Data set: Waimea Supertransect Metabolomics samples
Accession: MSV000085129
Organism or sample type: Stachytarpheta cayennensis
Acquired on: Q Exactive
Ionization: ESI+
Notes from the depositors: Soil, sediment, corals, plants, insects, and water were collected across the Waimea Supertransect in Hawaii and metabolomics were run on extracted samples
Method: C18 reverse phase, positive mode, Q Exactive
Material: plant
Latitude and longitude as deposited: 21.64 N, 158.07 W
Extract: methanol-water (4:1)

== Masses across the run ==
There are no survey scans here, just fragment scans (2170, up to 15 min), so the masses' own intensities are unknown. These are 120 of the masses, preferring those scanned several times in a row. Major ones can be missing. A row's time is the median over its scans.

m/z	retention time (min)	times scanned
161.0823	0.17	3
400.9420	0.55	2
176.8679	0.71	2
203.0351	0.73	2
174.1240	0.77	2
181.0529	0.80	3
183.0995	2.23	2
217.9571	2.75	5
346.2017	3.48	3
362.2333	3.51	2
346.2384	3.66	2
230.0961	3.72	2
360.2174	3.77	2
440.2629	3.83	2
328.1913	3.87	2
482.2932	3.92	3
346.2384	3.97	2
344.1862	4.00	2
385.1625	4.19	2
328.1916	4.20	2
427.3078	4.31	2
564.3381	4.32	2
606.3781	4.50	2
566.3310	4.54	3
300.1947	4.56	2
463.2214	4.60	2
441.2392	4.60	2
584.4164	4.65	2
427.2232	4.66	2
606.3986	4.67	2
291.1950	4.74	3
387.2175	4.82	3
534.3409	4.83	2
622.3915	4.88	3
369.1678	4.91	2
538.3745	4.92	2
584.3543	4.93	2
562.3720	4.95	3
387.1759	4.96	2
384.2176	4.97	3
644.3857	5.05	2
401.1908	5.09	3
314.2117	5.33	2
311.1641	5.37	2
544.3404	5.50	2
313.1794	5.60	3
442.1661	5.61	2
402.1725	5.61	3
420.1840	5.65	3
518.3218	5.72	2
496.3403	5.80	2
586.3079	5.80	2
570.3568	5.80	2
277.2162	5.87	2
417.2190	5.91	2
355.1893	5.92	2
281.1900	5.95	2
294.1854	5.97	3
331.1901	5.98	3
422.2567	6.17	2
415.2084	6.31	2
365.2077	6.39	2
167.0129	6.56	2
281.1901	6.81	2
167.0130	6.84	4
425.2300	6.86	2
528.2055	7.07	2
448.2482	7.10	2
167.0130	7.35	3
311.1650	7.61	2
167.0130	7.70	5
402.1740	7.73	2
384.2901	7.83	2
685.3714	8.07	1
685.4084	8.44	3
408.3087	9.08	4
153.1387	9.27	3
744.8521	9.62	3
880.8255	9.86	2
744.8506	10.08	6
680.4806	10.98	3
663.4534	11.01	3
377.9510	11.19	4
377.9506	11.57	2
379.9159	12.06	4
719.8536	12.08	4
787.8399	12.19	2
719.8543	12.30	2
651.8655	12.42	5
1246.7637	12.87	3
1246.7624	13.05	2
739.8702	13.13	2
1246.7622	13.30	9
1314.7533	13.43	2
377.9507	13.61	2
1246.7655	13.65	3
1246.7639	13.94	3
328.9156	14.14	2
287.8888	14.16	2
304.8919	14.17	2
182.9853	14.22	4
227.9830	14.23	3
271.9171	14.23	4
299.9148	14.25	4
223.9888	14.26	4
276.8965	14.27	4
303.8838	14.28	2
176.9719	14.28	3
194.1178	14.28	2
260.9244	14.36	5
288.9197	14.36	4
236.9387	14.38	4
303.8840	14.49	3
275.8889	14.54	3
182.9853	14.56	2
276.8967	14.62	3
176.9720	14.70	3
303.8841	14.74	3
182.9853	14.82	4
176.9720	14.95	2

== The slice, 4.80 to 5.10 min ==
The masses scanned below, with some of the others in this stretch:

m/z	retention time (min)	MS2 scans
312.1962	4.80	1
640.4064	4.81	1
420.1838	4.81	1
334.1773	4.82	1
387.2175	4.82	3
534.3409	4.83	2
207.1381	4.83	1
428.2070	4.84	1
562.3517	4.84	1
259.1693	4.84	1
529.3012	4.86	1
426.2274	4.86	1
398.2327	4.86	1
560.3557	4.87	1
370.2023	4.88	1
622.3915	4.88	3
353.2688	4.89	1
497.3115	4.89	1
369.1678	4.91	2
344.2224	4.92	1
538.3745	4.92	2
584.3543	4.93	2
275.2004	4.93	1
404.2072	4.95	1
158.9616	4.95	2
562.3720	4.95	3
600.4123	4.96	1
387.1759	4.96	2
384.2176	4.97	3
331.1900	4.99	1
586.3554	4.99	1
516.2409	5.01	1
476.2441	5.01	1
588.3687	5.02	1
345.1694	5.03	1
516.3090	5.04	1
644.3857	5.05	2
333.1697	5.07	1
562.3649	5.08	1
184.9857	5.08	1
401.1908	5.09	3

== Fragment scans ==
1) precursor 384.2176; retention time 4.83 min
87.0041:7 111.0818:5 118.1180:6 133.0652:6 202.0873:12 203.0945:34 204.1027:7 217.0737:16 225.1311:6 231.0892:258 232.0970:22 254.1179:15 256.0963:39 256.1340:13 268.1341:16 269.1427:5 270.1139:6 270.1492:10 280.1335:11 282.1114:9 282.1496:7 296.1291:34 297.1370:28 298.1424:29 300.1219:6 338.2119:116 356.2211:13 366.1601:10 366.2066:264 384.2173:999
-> The ion is C23H30NO4+.
Annotated peaks:
202.0873: C12H12NO2+
203.0945: C12H13NO2+•
231.0892: C13H13NO3+•
232.0970: C13H14NO3+
254.1179: C16H16NO2+
256.1340: C16H18NO2+
268.1341: C17H18NO2+
280.1335: C18H18NO2+
296.1291: C18H18NO3+ loss of C5H12O
297.1370: C18H19NO3+•
338.2119: C22H28NO2+ loss of CH2O2
366.2066: C23H28NO3+ loss of H2O
384.2173: C23H30NO4+ precursor

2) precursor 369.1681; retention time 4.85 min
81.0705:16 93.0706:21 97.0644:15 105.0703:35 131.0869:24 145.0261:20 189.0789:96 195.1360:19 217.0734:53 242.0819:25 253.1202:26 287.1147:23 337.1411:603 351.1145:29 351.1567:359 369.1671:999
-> The ion is C20H26NaO5+. This ion alone may not settle the call.
Annotated peaks:
105.0703: C8H9+
253.1202: C15H18NaO2+
337.1411: C19H22NaO4+ loss of CH4O
351.1567: C20H24NaO4+ loss of H2O
369.1671: C20H26NaO5+ precursor

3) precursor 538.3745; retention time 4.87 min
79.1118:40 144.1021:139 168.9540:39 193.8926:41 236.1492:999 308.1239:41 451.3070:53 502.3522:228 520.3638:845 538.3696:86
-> Ion formula probably C30H52NO7+.
Annotated peaks:
144.1021: C7H14NO2+
236.1492: C10H22NO5+
451.3070: C26H43O6+ loss of C4H9NO
502.3522: C30H48NO5+ loss of 2 H2O
520.3638: C30H50NO6+ loss of H2O
538.3696: C30H52NO7+ precursor

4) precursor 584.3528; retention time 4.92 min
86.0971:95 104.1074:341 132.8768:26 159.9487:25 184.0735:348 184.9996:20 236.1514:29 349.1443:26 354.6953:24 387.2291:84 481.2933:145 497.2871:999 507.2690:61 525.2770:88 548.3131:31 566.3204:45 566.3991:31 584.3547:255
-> Fragments with one fitting formula: 104.1074 C5H14NO+, 86.0971 C5H12N+. Often a marker: 104.1074 (choline); isomers are possible. Formula: undetermined. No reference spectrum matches.

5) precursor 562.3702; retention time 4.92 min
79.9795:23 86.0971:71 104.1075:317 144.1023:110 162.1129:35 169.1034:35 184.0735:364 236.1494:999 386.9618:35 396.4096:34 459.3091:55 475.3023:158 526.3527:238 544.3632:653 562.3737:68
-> Tentative formulas, best first: C30H53NNaO7+, score 0.55. The first would be C30H53NO7 as [M+Na]+. Under C30H53NNaO7+: assigned ions: 544.3632 C30H51NNaO6+, 475.3023 C26H44NaO6+, 459.3091 C26H44NaO5+, 236.1494 C10H22NO5+, 144.1023 C7H14NO2+, 104.1075 C5H14NO+, 86.0971 C5H12N+. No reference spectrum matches.

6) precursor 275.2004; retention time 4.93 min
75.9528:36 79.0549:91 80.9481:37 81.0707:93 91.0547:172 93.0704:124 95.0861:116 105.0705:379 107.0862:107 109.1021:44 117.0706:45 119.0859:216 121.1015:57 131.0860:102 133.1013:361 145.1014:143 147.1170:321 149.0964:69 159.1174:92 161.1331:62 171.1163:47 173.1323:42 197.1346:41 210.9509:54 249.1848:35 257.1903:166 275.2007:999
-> The ion is C18H27O2+. Class: Fatty Acyls.
Annotated peaks:
79.0549: C6H7+
81.0707: C6H9+
91.0547: C7H7+
93.0704: C7H9+
95.0861: C7H11+
105.0705: C8H9+
107.0862: C8H11+
109.1021: C8H13+
117.0706: C9H9+
119.0859: C9H11+
121.1015: C9H13+
131.0860: C10H11+
133.1013: C10H13+
145.1014: C11H13+
147.1170: C11H15+
149.0964: C10H13O+
159.1174: C12H15+
161.1331: C12H17+
173.1323: C13H17+
249.1848: C16H25O2+ loss of C2H2
257.1903: C18H25O+ loss of H2O
275.2007: C18H27O2+ precursor

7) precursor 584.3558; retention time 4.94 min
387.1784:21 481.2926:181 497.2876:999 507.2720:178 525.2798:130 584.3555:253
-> Ion formula probably C32H51NNaO7+.
Annotated peaks:
481.2926: C28H42NaO5+
497.2876: C28H42NaO6+ loss of C4H9NO
584.3555: C32H51NNaO7+ precursor

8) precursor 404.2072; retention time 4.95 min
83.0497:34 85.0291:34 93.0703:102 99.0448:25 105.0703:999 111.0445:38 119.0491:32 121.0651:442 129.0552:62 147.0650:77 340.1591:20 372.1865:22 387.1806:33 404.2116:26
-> C22H30NO6+; most likely C22H26O6 as [M+NH4]+. No structure assigned.
Candidates for C22H26O6 [M+NH4]+, with the chance of each:
Cc1ccc(C2OC3COC(c4ccc(C)cc4)OC3C(C(O)CO)O2)cc1 (47%)
Cc1ccc(C2OCC(C(O)C(O)C3COC(c4ccc(C)cc4)O3)O2)cc1 (9%)
Cc1ccccc1C1OC2COC(c3ccccc3C)OC2C(C(O)CO)O1 (4%)
Cc1ccc(C2OCC(C3OC(c4ccc(C)cc4)OC3C(O)CO)O2)cc1 (3%)
something else (37%)
Annotated peaks:
93.0703: C7H9+
105.0703: C8H9+
121.0651: C8H9O+
129.0552: C6H9O3+
147.0650: C6H11O4+
404.2116: C22H30NO6+ precursor

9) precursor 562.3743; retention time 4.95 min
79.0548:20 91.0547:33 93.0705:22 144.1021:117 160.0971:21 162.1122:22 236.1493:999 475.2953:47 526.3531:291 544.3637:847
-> The ion is C32H52NO7+.
Annotated peaks:
144.1021: C7H14NO2+
236.1493: C10H22NO5+
526.3531: C32H48NO5+ loss of 2 H2O
544.3637: C32H50NO6+ loss of H2O

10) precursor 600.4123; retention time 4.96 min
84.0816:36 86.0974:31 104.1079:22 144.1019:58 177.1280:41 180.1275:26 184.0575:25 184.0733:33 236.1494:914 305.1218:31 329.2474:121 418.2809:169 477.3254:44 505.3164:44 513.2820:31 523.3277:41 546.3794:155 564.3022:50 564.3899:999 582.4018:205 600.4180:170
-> Ion formula probably C32H58NO9+.
Annotated peaks:
144.1019: C7H14NO2+
177.1280: C12H17O+
236.1494: C10H22NO5+
329.2474: C22H33O2+
418.2809: C21H40NO7+
505.3164: C29H45O7+
523.3277: C29H47O8+
546.3794: C32H52NO6+ loss of 3 H2O
564.3899: C32H54NO7+ loss of 2 H2O
582.4018: C32H56NO8+ loss of H2O
600.4180: C32H58NO9+ precursor

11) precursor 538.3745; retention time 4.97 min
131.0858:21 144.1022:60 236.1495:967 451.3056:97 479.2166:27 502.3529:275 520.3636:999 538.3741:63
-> Ion formula probably C30H52NO7+.
Annotated peaks:
144.1022: C7H14NO2+
236.1495: C10H22NO5+
451.3056: C26H43O6+ loss of C4H9NO
502.3529: C30H48NO5+ loss of 2 H2O
520.3636: C30H50NO6+ loss of H2O
538.3741: C30H52NO7+ precursor

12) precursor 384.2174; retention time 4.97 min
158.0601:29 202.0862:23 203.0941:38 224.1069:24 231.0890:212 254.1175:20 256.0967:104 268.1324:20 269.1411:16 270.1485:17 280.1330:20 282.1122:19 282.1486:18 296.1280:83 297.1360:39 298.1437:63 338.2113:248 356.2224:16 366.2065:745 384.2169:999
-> The ion is C23H30NO4+.
Annotated peaks:
231.0890: C13H13NO3+•
256.0967: C15H14NO3+
296.1280: C18H18NO3+ loss of C5H12O
298.1437: C18H20NO3+ loss of C5H10O
338.2113: C22H28NO2+ loss of CH2O2
366.2065: C23H28NO3+ loss of H2O
384.2169: C23H30NO4+ precursor

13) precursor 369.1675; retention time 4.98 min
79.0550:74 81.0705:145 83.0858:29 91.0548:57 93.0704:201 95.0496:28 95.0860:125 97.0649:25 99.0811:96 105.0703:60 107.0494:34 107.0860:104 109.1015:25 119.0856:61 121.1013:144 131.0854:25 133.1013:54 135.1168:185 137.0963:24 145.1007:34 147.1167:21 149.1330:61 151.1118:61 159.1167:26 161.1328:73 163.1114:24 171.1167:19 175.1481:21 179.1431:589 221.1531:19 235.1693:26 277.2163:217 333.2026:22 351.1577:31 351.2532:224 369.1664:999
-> Ion formula probably C20H26NaO5+.
Annotated peaks:
79.0550: C6H7+
81.0705: C6H9+
83.0858: C6H11+
91.0548: C7H7+
93.0704: C7H9+
95.0496: C6H7O+
95.0860: C7H11+
97.0649: C6H9O+
99.0811: C6H11O+
105.0703: C8H9+
107.0494: C7H7O+
107.0860: C8H11+
109.1015: C8H13+
119.0856: C9H11+
121.1013: C9H13+
131.0854: C10H11+
133.1013: C10H13+
135.1168: C10H15+
145.1007: C11H13+
149.1330: C11H17+
151.1118: C10H15O+
159.1167: C12H15+
161.1328: C12H17+
163.1114: C11H15O+
179.1431: C12H19O+
235.1693: C15H23O2+
351.1577: C20H24NaO4+ loss of H2O
369.1664: C20H26NaO5+ precursor

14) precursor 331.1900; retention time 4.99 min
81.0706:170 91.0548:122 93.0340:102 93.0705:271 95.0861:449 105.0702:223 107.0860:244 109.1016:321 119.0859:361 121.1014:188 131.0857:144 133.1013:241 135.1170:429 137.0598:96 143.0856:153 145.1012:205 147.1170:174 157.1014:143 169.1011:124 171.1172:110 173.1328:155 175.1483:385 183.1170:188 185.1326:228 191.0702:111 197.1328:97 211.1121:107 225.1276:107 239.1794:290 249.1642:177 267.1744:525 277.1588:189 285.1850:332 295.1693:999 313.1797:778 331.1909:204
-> The ion is C20H27O4+.
Annotated peaks:
81.0706: C6H9+
91.0548: C7H7+
93.0340: C6H5O+
93.0705: C7H9+
95.0861: C7H11+
105.0702: C8H9+
107.0860: C8H11+
109.1016: C8H13+
119.0859: C9H11+
121.1014: C9H13+
131.0857: C10H11+
133.1013: C10H13+
135.1170: C10H15+
137.0598: C8H9O2+
143.0856: C11H11+
145.1012: C11H13+
147.1170: C11H15+
157.1014: C12H13+
169.1011: C13H13+
171.1172: C13H15+
173.1328: C13H17+
175.1483: C13H19+
183.1170: C14H15+
185.1326: C14H17+
191.0702: C11H11O3+
197.1328: C15H17+
211.1121: C15H15O+
225.1276: C16H17O+
239.1794: C18H23+ loss of C2H4O4
249.1642: C19H21+
267.1744: C19H23O+ loss of CH2O2 + H2O
277.1588: C20H21O+ loss of 3 H2O
285.1850: C19H25O2+ loss of CH2O2
295.1693: C20H23O2+ loss of 2 H2O
313.1797: C20H25O3+ loss of H2O
331.1909: C20H27O4+ precursor

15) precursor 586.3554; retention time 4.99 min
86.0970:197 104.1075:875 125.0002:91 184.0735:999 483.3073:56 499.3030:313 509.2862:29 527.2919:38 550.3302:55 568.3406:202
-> Fragments with one fitting formula: 104.1075 C5H14NO+, 86.0970 C5H12N+. Often a marker: 104.1075 (choline); isomers are possible. Formula: undetermined. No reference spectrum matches.

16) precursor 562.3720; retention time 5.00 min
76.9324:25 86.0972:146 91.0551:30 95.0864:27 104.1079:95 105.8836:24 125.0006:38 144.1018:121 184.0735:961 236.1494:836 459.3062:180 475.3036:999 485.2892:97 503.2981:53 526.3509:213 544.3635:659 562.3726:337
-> Losses from the precursor: H2O to 544.3635, 2 H2O to 526.3509. Tentative formulas, best first: C30H53NNaO7+, score 0.76; C25H57NO10P+, score 0.23. The first would be C30H53NO7 as [M+Na]+. Under C30H53NNaO7+: peaks explained: 544.3635 C30H51NNaO6+, 503.2981 C27H44NaO7+, 475.3036 C26H44NaO6+, 236.1494 C10H22NO5+, 144.1018 C7H14NO2+, 104.1079 C5H14NO+, 86.0972 C5H12N+. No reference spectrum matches.

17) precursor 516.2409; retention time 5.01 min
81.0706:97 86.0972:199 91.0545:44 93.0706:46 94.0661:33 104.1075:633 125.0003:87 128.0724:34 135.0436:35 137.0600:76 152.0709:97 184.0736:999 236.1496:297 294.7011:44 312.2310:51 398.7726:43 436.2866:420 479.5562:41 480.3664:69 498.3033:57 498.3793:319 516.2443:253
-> Losses from the precursor: SO3 to 436.2866. Fragments with one fitting formula: 152.0709 C8H10NO2+, 104.1075 C5H14NO+, 86.0972 C5H12N+, 81.0706 C6H9+. Often a marker: 104.1075 (choline); isomers are possible. Tentative formulas, best first: C28H38NO6S+, score 0.37. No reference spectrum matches.

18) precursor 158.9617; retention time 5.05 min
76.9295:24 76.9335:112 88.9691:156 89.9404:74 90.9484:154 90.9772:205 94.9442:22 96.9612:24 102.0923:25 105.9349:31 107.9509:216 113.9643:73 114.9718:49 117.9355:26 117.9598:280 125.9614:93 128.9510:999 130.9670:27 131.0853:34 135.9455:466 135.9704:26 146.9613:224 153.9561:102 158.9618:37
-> Reads as salt cluster ion.

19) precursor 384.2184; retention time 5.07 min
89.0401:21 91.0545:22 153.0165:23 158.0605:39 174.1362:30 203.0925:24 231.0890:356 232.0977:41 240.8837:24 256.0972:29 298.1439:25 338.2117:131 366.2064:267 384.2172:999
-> The ion is C23H30NO4+.
Annotated peaks:
91.0545: C7H7+
158.0605: C10H8NO+
231.0890: C13H13NO3+•
232.0977: C13H14NO3+
256.0972: C15H14NO3+
298.1439: C18H20NO3+ loss of C5H10O
338.2117: C22H28NO2+ loss of CH2O2
366.2064: C23H28NO3+ loss of H2O
384.2172: C23H30NO4+ precursor

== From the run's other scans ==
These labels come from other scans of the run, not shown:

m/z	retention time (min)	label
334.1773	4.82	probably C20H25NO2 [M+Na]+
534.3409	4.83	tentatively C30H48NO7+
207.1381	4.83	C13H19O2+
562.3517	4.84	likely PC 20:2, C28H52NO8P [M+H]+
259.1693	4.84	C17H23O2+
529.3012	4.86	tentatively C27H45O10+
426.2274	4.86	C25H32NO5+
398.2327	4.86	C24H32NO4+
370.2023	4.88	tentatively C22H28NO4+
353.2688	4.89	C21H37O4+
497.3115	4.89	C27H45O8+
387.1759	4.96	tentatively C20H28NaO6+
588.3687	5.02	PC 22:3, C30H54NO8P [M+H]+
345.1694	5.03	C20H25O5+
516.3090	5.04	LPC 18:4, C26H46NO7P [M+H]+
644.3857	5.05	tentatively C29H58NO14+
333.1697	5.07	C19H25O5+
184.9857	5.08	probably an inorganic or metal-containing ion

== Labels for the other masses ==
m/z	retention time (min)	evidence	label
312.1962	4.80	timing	probably [M+H]+ of the molecule that gives 334.1773 (C20H25NO2)
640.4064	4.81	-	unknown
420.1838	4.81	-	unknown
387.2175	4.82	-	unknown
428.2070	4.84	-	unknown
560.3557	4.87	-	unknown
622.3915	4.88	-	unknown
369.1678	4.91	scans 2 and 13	probably C20H26NaO5+
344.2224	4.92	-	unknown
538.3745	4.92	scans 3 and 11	tentatively C30H52NO7+
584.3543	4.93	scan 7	tentatively C32H51NNaO7+
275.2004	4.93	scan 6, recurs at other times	C18H27O2+ (perhaps background, or a peak's tail)
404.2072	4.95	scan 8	probably C22H26O6 [M+NH4]+
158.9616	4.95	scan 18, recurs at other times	probably a salt cluster ion (perhaps background, or a peak's tail)
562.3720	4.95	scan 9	C32H52NO7+
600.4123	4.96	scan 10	tentatively C32H58NO9+
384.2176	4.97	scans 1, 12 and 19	C23H30NO4+
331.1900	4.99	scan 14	C20H27O4+
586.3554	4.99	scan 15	unknown
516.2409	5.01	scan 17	unknown
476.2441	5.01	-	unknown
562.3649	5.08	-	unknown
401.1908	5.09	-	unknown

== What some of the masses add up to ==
- At 4.82 min, 2 masses probably come from one molecule, C20H25NO2: 334.1773 [M+Na]+ and 312.1962 [M+H]+.